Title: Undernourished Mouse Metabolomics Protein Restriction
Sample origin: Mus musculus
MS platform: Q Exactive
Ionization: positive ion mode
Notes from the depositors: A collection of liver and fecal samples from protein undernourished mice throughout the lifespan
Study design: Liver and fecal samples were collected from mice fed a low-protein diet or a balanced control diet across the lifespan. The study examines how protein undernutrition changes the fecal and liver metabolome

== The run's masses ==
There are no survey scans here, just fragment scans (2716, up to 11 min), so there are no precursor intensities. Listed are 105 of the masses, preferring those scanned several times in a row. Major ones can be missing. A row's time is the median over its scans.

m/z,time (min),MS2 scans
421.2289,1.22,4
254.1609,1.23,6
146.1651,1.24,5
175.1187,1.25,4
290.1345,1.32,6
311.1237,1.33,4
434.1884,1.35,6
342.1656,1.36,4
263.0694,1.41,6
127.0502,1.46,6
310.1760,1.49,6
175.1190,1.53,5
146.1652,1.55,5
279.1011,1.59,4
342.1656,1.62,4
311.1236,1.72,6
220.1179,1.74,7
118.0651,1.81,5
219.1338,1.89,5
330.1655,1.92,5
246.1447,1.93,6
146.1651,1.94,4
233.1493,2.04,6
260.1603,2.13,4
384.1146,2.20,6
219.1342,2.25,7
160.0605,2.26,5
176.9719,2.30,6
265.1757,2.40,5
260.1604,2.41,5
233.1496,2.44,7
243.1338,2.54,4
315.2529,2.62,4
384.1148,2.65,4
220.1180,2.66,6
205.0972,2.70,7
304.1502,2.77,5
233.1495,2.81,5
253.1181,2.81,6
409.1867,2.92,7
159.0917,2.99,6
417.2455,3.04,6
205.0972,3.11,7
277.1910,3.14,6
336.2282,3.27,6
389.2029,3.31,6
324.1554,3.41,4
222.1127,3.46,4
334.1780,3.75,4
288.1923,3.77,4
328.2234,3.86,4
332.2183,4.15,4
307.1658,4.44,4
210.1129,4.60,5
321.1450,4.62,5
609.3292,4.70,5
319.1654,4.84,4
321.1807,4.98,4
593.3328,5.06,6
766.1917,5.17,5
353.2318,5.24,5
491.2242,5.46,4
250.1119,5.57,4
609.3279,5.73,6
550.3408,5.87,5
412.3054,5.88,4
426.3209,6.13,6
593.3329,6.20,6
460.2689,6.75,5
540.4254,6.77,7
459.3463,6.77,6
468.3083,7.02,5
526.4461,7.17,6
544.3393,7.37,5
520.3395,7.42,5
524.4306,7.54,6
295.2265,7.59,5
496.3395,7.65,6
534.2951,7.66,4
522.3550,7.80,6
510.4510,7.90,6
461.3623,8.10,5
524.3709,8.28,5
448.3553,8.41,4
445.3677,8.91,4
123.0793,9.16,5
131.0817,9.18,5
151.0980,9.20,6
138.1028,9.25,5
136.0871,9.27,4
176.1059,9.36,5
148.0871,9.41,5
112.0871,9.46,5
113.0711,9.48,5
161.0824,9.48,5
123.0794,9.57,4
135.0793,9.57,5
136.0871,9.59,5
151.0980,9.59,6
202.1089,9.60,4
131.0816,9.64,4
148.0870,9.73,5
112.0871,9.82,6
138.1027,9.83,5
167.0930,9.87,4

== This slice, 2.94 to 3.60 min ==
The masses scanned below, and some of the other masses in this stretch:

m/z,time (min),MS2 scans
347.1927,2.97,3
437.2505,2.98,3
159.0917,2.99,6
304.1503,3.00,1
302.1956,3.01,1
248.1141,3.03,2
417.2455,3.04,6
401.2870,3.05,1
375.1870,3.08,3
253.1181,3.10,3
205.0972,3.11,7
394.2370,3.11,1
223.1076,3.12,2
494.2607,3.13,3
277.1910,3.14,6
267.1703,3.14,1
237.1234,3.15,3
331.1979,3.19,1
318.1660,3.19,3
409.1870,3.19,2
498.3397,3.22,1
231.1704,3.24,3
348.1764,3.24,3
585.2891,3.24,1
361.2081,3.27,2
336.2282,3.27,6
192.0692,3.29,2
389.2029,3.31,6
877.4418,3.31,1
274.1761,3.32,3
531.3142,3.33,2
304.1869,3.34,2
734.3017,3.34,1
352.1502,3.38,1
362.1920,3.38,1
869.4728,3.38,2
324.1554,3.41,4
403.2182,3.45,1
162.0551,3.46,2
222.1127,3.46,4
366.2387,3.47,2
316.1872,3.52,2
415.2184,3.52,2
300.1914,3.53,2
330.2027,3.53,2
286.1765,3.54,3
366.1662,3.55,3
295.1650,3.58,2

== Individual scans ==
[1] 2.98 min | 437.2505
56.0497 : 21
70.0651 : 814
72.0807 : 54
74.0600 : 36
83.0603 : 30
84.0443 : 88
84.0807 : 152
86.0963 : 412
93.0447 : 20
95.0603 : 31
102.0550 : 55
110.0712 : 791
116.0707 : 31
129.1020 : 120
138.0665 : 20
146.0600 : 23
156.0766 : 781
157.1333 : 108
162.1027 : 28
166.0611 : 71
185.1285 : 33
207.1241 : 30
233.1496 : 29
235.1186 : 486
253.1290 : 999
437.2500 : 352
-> C20H33N6O5+; most likely C20H32N6O5 as [M+H]+. No structure assigned. Estimated probability 1.00. Likely class: Polypeptides.
Peak formulas, by exact mass: 70.0651: C4H8N+; 72.0807: C4H10N+; 84.0443: C4H6NO+; 84.0807: C5H10N+; 86.0963: C5H12N+; 102.0550: C4H8NO2+; 110.0712: C5H8N3+; 129.1020: C6H13N2O+; 156.0766: C6H10N3O2+; 157.1333: C8H17N2O+; 166.0611: C7H8N3O2+; 235.1186: C11H15N4O2+; 253.1290: C11H17N4O3+; 437.2500: C20H33N6O5+ precursor
Chance of each structure for C20H32N6O5 [M+H]+: CCC(C)C(NC(=O)C(C)N)C(=O)N1CCCC1C(=O)NC(Cc1cnc[nH]1)C(=O)O (in silico): 0.08; CC(C)CC(NC(=O)C(C)N)C(=O)N1CCCC1C(=O)NC(Cc1cnc[nH]1)C(=O)O (in silico): 0.07; not listed: 0.85

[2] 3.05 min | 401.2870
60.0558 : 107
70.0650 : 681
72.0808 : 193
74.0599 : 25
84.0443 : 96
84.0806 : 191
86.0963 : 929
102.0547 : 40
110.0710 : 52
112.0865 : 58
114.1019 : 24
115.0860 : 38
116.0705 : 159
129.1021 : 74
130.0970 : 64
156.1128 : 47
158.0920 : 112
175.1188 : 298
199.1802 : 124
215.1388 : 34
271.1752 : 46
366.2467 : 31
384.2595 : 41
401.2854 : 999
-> Level 2: leucylisoleucylarginine | C18H36N6O4 | [M+H]+ | CCC(C)C(NC(=O)C(N)CC(C)C)C(=O)NC(CCCN=C(N)N)C(=O)O Ambiguous: leucylleucylarginine (CC(C)CC(N)C(=O)NC(CC(C)C)C(=O)NC(CCCN=C(N)N)C(=O)O) fits too.
Peak formulas, by exact mass: 70.0650: C4H8N+; 72.0808: C4H10N+; 74.0599: C3H8NO+; 84.0443: C4H6NO+; 84.0806: C5H10N+; 86.0963: C5H12N+; 102.0547: C4H8NO2+; 110.0710: C5H8N3+; 112.0865: C5H10N3+; 115.0860: C5H11N2O+; 116.0705: C5H10NO2+; 129.1021: C6H13N2O+; 130.0970: C5H12N3O+; 156.1128: C7H14N3O+; 158.0920: C6H12N3O2+; 175.1188: C6H15N4O2+; 199.1802: C11H23N2O+; 271.1752: C12H23N4O3+; 384.2595: C18H34N5O4+ (NH3 lost); 401.2854: C18H37N6O4+ precursor

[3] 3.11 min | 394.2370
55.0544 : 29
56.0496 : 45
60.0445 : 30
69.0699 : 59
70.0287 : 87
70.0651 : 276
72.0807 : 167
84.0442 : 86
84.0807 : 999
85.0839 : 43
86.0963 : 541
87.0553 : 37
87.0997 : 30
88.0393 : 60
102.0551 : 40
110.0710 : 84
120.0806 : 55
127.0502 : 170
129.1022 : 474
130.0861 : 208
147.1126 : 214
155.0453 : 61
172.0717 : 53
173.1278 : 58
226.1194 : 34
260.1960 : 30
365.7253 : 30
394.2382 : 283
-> Best formula C17H35N3O5S as [M+H]+; not identified further.
Peak formulas, by exact mass: 56.0496: C3H6N+; 69.0699: C5H9+; 70.0287: C3H4NO+; 70.0651: C4H8N+; 72.0807: C4H10N+; 84.0442: C4H6NO+; 84.0807: C5H10N+; 86.0963: C5H12N+; 88.0393: C3H6NO2+; 110.0710: C5H8N3+; 120.0806: C8H10N+; 127.0502: C5H7N2O2+; 129.1022: C6H13N2O+; 130.0861: C6H12NO2+; 147.1126: C6H15N2O2+; 155.0453: C6H7N2O3+; 172.0717: C6H10N3O3+; 173.1278: C8H17N2O2+; 394.2382: C17H36N3O5S+ precursor

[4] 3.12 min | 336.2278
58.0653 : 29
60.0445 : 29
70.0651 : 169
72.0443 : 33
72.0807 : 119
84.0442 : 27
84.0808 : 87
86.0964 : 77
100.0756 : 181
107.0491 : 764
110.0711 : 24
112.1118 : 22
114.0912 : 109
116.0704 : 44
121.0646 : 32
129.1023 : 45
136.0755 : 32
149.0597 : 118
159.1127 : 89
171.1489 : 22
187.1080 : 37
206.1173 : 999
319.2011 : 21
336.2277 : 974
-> C18H30N3O3+; most likely C18H29N3O3 as [M+H]+. No structure assigned. Estimated probability 0.96.
Peak formulas, by exact mass: 70.0651: C4H8N+; 72.0807: C4H10N+; 84.0808: C5H10N+; 86.0964: C5H12N+; 100.0756: C5H10NO+; 107.0491: C7H7O+; 114.0912: C6H12NO+; 116.0704: C5H10NO2+; 129.1023: C6H13N2O+; 149.0597: C9H9O2+; 159.1127: C7H15N2O2+; 206.1173: C12H16NO2+; 336.2277: C18H30N3O3+ precursor
Chance of each structure for C18H29N3O3 [M+H]+: CC(=O)NCCCCNCCCNC(=O)CCc1ccc(O)cc1 (in silico): 0.20; CC(=O)NCCCNCCCCNC(=O)CCc1ccc(O)cc1 (in silico): 0.03; not listed: 0.77

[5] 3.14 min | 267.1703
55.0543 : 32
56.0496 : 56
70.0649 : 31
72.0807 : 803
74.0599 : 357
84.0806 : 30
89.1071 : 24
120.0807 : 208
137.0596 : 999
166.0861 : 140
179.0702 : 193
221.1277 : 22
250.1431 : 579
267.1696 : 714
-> The ion is C14H23N2O3+. Estimated probability 1.00.
Peak formulas, by exact mass: 56.0496: C3H6N+; 72.0807: C4H10N+; 74.0599: C3H8NO+; 120.0807: C8H10N+; 137.0596: C8H9O2+; 166.0861: C9H12NO2+; 179.0702: C10H11O3+ (C4H12N2 lost); 250.1431: C14H20NO3+ (NH3 lost); 267.1696: C14H23N2O3+ precursor

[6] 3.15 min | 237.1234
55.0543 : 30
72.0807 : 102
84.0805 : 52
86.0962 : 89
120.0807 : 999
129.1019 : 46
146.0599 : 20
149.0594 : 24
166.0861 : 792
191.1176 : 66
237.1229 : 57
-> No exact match. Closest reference: Glycyl-L-phenylalanine, NCC(=O)NC(Cc1ccccc1)C(=O)O ([M+H]+ 223.1077), shifted by +14.0157 (+CH2). Likely C12H16N2O3, observed as [M+H]+. Reads as one more CH2 (methylated form or homolog). The scaffold is a hypothesis.
Peak formulas, by exact mass: 55.0543: C4H7+; 72.0807: C4H10N+; 84.0805: C5H10N+; 86.0962: C5H12N+; 120.0807: C8H10N+; 129.1019: C6H13N2O+; 146.0599: C9H8NO+ (C3H9NO2 lost); 149.0594: C9H9O2+ (C3H8N2O lost); 166.0861: C9H12NO2+ (C3H5NO lost); 191.1176: C11H15N2O+ (CH2O2 lost); 237.1229: C12H17N2O3+ precursor

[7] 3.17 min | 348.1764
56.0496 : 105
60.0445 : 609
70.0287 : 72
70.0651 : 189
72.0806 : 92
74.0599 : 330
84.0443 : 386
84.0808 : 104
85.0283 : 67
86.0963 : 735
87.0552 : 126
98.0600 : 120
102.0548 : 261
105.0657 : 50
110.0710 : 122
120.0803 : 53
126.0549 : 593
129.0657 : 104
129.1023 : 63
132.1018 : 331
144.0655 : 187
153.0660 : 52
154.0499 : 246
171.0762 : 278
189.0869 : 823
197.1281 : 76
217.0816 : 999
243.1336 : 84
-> C14H26N3O7+; most likely C14H25N3O7 as [M+H]+. No structure assigned. Estimated probability 0.97.
Peak formulas, by exact mass: 56.0496: C3H6N+; 60.0445: C2H6NO+; 70.0287: C3H4NO+; 70.0651: C4H8N+; 72.0806: C4H10N+; 74.0599: C3H8NO+; 84.0443: C4H6NO+; 84.0808: C5H10N+; 85.0283: C4H5O2+; 86.0963: C5H12N+; 87.0552: C3H7N2O+; 98.0600: C5H8NO+; 102.0548: C4H8NO2+; 105.0657: C3H9N2O2+; 110.0710: C5H8N3+; 120.0803: C8H10N+; 126.0549: C6H8NO2+; 129.0657: C5H9N2O2+; 129.1023: C6H13N2O+; 132.1018: C6H14NO2+; 144.0655: C6H10NO3+; 153.0660: C7H9N2O2+; 154.0499: C7H8NO3+; 171.0762: C7H11N2O3+; 189.0869: C7H13N2O4+; 197.1281: C10H17N2O2+; 217.0816: C8H13N2O5+; 243.1336: C11H19N2O4+

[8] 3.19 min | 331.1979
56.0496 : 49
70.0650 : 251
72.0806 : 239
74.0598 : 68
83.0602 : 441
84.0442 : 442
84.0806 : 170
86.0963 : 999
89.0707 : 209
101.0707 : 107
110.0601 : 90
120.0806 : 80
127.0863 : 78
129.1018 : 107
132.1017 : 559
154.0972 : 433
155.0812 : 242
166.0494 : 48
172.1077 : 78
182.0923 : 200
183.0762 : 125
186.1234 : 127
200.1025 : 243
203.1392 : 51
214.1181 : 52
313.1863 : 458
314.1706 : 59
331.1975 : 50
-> C14H27N4O5+; most likely C14H26N4O5 as [M+H]+. No structure assigned. Estimated probability 0.99.
Peak formulas, by exact mass: 56.0496: C3H6N+; 70.0650: C4H8N+; 72.0806: C4H10N+; 74.0598: C3H8NO+; 83.0602: C4H7N2+; 84.0442: C4H6NO+; 84.0806: C5H10N+; 86.0963: C5H12N+; 89.0707: C3H9N2O+; 101.0707: C4H9N2O+; 110.0601: C6H8NO+; 120.0806: C8H10N+; 127.0863: C6H11N2O+; 129.1018: C6H13N2O+; 132.1017: C6H14NO2+; 154.0972: C7H12N3O+; 155.0812: C7H11N2O2+; 166.0494: C8H8NO3+; 172.1077: C7H14N3O2+; 182.0923: C8H12N3O2+; 183.0762: C8H11N2O3+; 186.1234: C8H16N3O2+; 200.1025: C8H14N3O3+; 203.1392: C9H19N2O3+; 214.1181: C9H16N3O3+; 313.1863: C14H25N4O4+ (H2O lost); 314.1706: C14H24N3O5+ (NH3 lost); 331.1975: C14H27N4O5+ precursor
Chance of each structure for C14H26N4O5 [M+H]+: Gln-Ala-Leu, CC(C)CC(NC(=O)C(C)NC(=O)C(N)CCC(N)=O)C(=O)O: 0.11; not listed: 0.89

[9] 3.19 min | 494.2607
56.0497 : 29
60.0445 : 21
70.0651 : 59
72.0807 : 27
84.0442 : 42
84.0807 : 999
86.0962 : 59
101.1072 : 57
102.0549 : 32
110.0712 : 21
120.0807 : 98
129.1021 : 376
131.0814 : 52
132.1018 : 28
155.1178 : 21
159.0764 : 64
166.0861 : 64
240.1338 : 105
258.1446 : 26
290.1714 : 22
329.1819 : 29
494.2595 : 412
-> The ion is C23H36N5O7+. Estimated probability 1.00. Likely class: Carboxylic acids and derivatives.
Peak formulas, by exact mass: 70.0651: C4H8N+; 84.0442: C4H6NO+; 84.0807: C5H10N+; 86.0962: C5H12N+; 101.1072: C5H13N2+; 120.0807: C8H10N+; 129.1021: C6H13N2O+; 131.0814: C5H11N2O2+; 159.0764: C6H11N2O3+; 166.0861: C9H12NO2+; 240.1338: C11H18N3O3+; 494.2595: C23H36N5O7+ precursor

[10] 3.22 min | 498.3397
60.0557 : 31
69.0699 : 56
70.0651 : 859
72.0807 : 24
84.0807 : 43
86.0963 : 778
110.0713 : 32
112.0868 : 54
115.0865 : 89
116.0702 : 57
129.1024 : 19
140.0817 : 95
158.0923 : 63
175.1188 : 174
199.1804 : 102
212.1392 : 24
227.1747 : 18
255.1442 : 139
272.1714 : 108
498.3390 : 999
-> The ion is C23H44N7O5+. Estimated probability 1.00.
Peak formulas, by exact mass: 69.0699: C5H9+; 70.0651: C4H8N+; 84.0807: C5H10N+; 86.0963: C5H12N+; 112.0868: C5H10N3+; 115.0865: C5H11N2O+; 116.0702: C5H10NO2+; 140.0817: C6H10N3O+; 158.0923: C6H12N3O2+; 175.1188: C6H15N4O2+; 199.1804: C11H23N2O+; 255.1442: C11H19N4O3+; 272.1714: C11H22N5O3+; 498.3390: C23H44N7O5+ precursor

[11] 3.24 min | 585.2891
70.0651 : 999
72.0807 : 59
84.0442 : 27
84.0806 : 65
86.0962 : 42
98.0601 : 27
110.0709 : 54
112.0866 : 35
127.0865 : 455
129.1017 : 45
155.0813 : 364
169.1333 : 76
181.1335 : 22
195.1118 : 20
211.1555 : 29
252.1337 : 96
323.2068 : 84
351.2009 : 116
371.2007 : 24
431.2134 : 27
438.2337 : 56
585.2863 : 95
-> C25H41N6O10+; most likely C25H40N6O10 as [M+H]+. No structure assigned. Estimated probability 0.95.
Peak formulas, by exact mass: 70.0651: C4H8N+; 72.0807: C4H10N+; 84.0806: C5H10N+; 86.0962: C5H12N+; 110.0709: C5H8N3+; 127.0865: C6H11N2O+; 129.1017: C6H13N2O+; 155.0813: C7H11N2O2+; 169.1333: C9H17N2O+; 252.1337: C12H18N3O3+; 585.2863: C25H41N6O10+ precursor
Chance of each structure for C25H40N6O10 [M+H]+: CC(C)C(NC(=O)C1CCCN1C(=O)C1CCCN1C(=O)CN)C(=O)NC(CO)C(=O)NC(CCC(=O)O)C(=O)O (in silico): 0.21; not listed: 0.79

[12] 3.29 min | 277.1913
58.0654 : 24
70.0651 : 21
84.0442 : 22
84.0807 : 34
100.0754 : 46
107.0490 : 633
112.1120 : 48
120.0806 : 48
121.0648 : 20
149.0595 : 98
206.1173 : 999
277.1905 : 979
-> C16H25N2O2+; most likely C16H24N2O2 as [M+H]+. No structure assigned. Estimated probability 0.91.
Peak formulas, by exact mass: 100.0754: C5H10NO+; 107.0490: C7H7O+; 112.1120: C7H14N+; 120.0806: C8H10N+; 149.0595: C9H9O2+; 206.1173: C12H16NO2+ (C4H9N lost); 277.1905: C16H25N2O2+ precursor
Chance of each structure for C16H24N2O2 [M+H]+: O=C(CCc1ccc(O)cc1)NCCCN1CCCC1 (in silico): 0.21; not listed: 0.79

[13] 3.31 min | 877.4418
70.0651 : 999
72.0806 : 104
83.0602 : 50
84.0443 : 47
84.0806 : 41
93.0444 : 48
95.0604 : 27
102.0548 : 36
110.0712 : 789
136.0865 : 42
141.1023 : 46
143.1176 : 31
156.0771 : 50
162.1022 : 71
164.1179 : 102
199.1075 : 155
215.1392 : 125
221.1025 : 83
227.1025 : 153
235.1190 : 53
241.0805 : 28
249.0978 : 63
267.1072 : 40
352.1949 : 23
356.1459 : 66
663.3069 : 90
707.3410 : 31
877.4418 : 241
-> Low-mass fragments fit 164.1179 C9H14N3+, 162.1022 C9H12N3+, 110.0712 C5H8N3+, 72.0806 C4H10N+, 70.0651 C4H8N+. Possible markers: 110.0712 (histidine immonium), 70.0651 (proline immonium).

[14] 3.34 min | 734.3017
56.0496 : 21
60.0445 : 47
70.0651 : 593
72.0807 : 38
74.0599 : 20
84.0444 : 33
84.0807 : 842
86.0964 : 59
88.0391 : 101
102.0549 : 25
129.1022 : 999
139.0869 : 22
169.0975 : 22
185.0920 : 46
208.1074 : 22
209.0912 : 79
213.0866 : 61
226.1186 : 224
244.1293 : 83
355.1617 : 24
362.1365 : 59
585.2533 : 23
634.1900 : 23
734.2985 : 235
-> The ion is C29H48N7O13S+. Estimated probability 0.95. Likely class: Polypeptides.
Peak formulas, by exact mass: 60.0445: C2H6NO+; 70.0651: C4H8N+; 84.0807: C5H10N+; 86.0964: C5H12N+; 88.0391: C3H6NO2+; 129.1022: C6H13N2O+; 185.0920: C8H13N2O3+; 209.0912: C10H13N2O3+; 213.0866: C9H13N2O4+; 226.1186: C10H16N3O3+; 734.2985: C29H48N7O13S+ precursor

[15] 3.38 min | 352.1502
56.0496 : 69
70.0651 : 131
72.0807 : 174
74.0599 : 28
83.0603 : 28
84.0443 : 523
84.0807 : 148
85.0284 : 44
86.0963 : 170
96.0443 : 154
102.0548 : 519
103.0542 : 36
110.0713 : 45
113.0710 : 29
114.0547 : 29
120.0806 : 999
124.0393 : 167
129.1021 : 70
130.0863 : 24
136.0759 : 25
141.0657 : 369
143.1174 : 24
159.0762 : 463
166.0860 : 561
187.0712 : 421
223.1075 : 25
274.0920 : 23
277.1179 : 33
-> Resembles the [M+H]+ spectrum of Glu-Val-Phe (CC(C)C(NC(=O)C(N)CCC(=O)O)C(=O)NC(Cc1ccccc1)C(=O)O, m/z 394.1973); the precursor differs by -C3H6. Likely C16H21N3O6, observed as [M+H]+. The link is tentative.
Peak formulas, by exact mass: 56.0496: C3H6N+; 70.0651: C4H8N+; 72.0807: C4H10N+; 74.0599: C3H8NO+; 84.0443: C4H6NO+; 84.0807: C5H10N+; 86.0963: C5H12N+; 96.0443: C5H6NO+; 102.0548: C4H8NO2+; 110.0713: C5H8N3+; 113.0710: C5H9N2O+; 114.0547: C5H8NO2+; 120.0806: C8H10N+; 124.0393: C6H6NO2+; 129.1021: C6H13N2O+; 136.0759: C8H10NO+; 141.0657: C6H9N2O2+; 143.1174: C7H15N2O+; 159.0762: C6H11N2O3+; 166.0860: C9H12NO2+; 187.0712: C7H11N2O4+; 223.1075: C11H15N2O3+

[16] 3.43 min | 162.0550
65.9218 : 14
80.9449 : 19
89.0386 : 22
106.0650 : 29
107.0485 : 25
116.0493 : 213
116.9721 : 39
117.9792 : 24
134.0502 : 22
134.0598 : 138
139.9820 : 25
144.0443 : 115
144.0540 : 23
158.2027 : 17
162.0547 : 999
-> C9H8NO2+; most likely C9H7NO2 as [M+H]+. No structure assigned. Estimated probability 0.95.
Peak formulas, by exact mass: 89.0386: C7H5+ (C2H3NO2 lost); 106.0650: C7H8N+ (C2O2 lost); 107.0485: C7H7O+ (C2HNO lost); 116.0493: C8H6N+ (CH2O2 lost); 134.0598: C8H8NO+ (CO lost); 144.0443: C9H6NO+ (H2O lost); 162.0547: C9H8NO2+ precursor
Chance of each structure for C9H7NO2 [M+H]+: Quinoline-4,8-diol, Oc1ccnc2c(O)cccc12: 0.06; quinoline-2,6-diol, Oc1ccc2nc(O)ccc2c1: 0.05; 1,5-isoquinolinediol, O=c1[nH]ccc2c(O)cccc12: 0.04; 4,6-Dihydroxyquinoline, O=c1cc[nH]c2ccc(O)cc12: 0.04; not listed: 0.81

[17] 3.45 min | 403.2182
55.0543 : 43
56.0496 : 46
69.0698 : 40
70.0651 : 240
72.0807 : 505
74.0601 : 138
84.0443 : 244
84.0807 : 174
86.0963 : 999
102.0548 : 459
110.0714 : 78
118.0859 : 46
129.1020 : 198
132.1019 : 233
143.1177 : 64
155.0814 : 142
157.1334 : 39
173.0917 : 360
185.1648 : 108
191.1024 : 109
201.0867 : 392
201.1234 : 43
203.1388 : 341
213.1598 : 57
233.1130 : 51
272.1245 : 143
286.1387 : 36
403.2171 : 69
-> C17H31N4O7+; most likely C17H30N4O7 as [M+H]+. No structure assigned. Estimated probability 0.95.
Peak formulas, by exact mass: 55.0543: C4H7+; 56.0496: C3H6N+; 70.0651: C4H8N+; 72.0807: C4H10N+; 74.0601: C3H8NO+; 84.0443: C4H6NO+; 84.0807: C5H10N+; 86.0963: C5H12N+; 102.0548: C4H8NO2+; 110.0714: C5H8N3+; 118.0859: C5H12NO2+; 129.1020: C6H13N2O+; 132.1019: C6H14NO2+; 143.1177: C7H15N2O+; 155.0814: C7H11N2O2+; 173.0917: C7H13N2O3+; 185.1648: C10H21N2O+; 191.1024: C7H15N2O4+; 201.0867: C8H13N2O4+; 201.1234: C9H17N2O3+; 203.1388: C9H19N2O3+; 213.1598: C11H21N2O2+; 233.1130: C9H17N2O5+; 272.1245: C11H18N3O5+; 403.2171: C17H31N4O7+ precursor

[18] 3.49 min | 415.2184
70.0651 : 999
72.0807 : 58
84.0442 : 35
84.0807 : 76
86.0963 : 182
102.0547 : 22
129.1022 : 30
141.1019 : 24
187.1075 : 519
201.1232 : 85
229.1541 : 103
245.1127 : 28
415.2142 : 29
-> C18H31N4O7+; most likely C18H30N4O7 as [M+H]+. No structure assigned. Estimated probability 0.98.
Peak formulas, by exact mass: 70.0651: C4H8N+; 72.0807: C4H10N+; 84.0807: C5H10N+; 86.0963: C5H12N+; 187.1075: C8H15N2O3+; 201.1232: C9H17N2O3+; 229.1541: C11H21N2O3+; 415.2142: C18H31N4O7+ precursor

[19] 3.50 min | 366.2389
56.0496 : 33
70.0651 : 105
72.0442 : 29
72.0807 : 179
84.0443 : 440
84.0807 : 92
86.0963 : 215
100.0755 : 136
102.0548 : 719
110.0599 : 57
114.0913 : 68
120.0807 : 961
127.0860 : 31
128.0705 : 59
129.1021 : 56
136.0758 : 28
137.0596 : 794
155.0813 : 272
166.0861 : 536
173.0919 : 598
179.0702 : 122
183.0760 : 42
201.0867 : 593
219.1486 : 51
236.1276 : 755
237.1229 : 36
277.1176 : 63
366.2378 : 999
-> C19H32N3O4+; most likely C19H31N3O4 as [M+H]+. No structure assigned. Estimated probability 0.89.
Peak formulas, by exact mass: 70.0651: C4H8N+; 72.0807: C4H10N+; 84.0443: C4H6NO+; 84.0807: C5H10N+; 86.0963: C5H12N+; 100.0755: C5H10NO+; 102.0548: C4H8NO2+; 110.0599: C6H8NO+; 114.0913: C6H12NO+; 120.0807: C8H10N+; 128.0705: C6H10NO2+; 129.1021: C6H13N2O+; 137.0596: C8H9O2+; 155.0813: C7H11N2O2+; 166.0861: C9H12NO2+; 173.0919: C7H13N2O3+; 179.0702: C10H11O3+; 183.0760: C8H11N2O3+; 201.0867: C8H13N2O4+; 219.1486: C13H19N2O+; 236.1276: C13H18NO3+; 366.2378: C19H32N3O4+ precursor
Chance of each structure for C19H31N3O4 [M+H]+: COc1cc(CCC(=O)NCCCNCCCCNC(C)=O)ccc1O (in silico): 0.07; COc1cc(CCC(=O)NCCCCNCCCNC(C)=O)ccc1O (in silico): 0.06; not listed: 0.87

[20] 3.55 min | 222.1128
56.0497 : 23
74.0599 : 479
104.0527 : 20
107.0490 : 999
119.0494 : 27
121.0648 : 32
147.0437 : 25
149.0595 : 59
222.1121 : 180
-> C12H16NO3+; most likely C12H15NO3 as [M+H]+. No structure assigned. Estimated probability 0.78.
Peak formulas, by exact mass: 74.0599: C3H8NO+; 107.0490: C7H7O+; 149.0595: C9H9O2+ (C3H7NO lost); 222.1121: C12H16NO3+ precursor

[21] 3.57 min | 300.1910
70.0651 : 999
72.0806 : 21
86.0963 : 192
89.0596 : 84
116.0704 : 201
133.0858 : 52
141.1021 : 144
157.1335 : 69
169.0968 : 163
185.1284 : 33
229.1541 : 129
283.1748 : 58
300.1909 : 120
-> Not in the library, but it fragments like diprotin A (CCC(C)C(N)C(=O)N1CCCC1C(=O)NC(C(=O)O)C(C)CC) offset by -42.0470 = -C3H6. So [M+H]+ of C14H25N3O4. The link is tentative.
Peak formulas, by exact mass: 70.0651: C4H8N+; 72.0806: C4H10N+; 86.0963: C5H12N+; 116.0704: C5H10NO2+; 141.1021: C7H13N2O+; 169.0968: C8H13N2O2+; 229.1541: C11H21N2O3+ (C3H5NO lost); 300.1909: C14H26N3O4+ precursor

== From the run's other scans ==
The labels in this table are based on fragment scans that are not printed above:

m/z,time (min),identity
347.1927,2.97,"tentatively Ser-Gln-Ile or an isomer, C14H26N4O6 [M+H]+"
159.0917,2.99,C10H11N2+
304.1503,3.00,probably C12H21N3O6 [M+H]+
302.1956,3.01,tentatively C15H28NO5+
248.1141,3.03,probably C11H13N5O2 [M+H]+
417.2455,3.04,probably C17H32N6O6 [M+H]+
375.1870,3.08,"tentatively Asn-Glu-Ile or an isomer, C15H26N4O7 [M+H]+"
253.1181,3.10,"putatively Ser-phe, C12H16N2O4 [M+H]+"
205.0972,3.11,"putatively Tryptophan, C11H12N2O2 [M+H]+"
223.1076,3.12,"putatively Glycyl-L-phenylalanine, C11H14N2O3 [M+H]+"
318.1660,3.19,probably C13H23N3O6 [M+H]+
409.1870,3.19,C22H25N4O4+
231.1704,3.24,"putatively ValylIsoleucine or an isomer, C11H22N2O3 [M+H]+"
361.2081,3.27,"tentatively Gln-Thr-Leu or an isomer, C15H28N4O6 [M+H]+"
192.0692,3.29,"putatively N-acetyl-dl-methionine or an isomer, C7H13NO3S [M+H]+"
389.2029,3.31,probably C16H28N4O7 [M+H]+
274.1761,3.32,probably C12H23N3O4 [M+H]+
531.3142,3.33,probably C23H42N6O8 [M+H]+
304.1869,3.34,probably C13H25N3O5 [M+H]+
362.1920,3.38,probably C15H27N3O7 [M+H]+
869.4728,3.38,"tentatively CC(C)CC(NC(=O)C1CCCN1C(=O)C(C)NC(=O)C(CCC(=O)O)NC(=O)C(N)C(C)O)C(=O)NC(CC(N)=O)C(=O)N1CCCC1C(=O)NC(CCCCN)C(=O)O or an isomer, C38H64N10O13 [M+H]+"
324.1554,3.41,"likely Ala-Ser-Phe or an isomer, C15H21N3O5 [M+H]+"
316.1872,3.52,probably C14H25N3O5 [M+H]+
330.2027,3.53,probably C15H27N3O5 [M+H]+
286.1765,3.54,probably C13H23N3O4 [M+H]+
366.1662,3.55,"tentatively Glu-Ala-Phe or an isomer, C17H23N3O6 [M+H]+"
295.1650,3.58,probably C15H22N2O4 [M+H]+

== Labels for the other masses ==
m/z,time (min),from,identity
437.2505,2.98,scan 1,probably C20H32N6O5 [M+H]+
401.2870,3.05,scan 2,"putatively leucylisoleucylarginine or an isomer, C18H36N6O4 [M+H]+"
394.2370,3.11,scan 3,probably C17H35N3O5S [M+H]+
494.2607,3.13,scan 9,C23H36N5O7+
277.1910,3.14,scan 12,probably C16H24N2O2 [M+H]+
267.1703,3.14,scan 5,C14H23N2O3+
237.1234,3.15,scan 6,probably C12H16N2O3 [M+H]+
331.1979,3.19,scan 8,probably C14H26N4O5 [M+H]+
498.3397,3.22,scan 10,C23H44N7O5+
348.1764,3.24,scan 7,probably C14H25N3O7 [M+H]+
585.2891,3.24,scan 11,probably C25H40N6O10 [M+H]+
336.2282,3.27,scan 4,probably C18H29N3O3 [M+H]+
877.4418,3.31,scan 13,no label
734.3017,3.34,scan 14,C29H48N7O13S+
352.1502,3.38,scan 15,probably C16H21N3O6 [M+H]+
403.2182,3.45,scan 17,probably C17H30N4O7 [M+H]+
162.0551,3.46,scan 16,probably C9H7NO2 [M+H]+
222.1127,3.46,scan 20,probably C12H15NO3 [M+H]+
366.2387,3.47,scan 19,probably C19H31N3O4 [M+H]+
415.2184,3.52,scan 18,probably C18H30N4O7 [M+H]+
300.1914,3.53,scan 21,probably C14H25N3O4 [M+H]+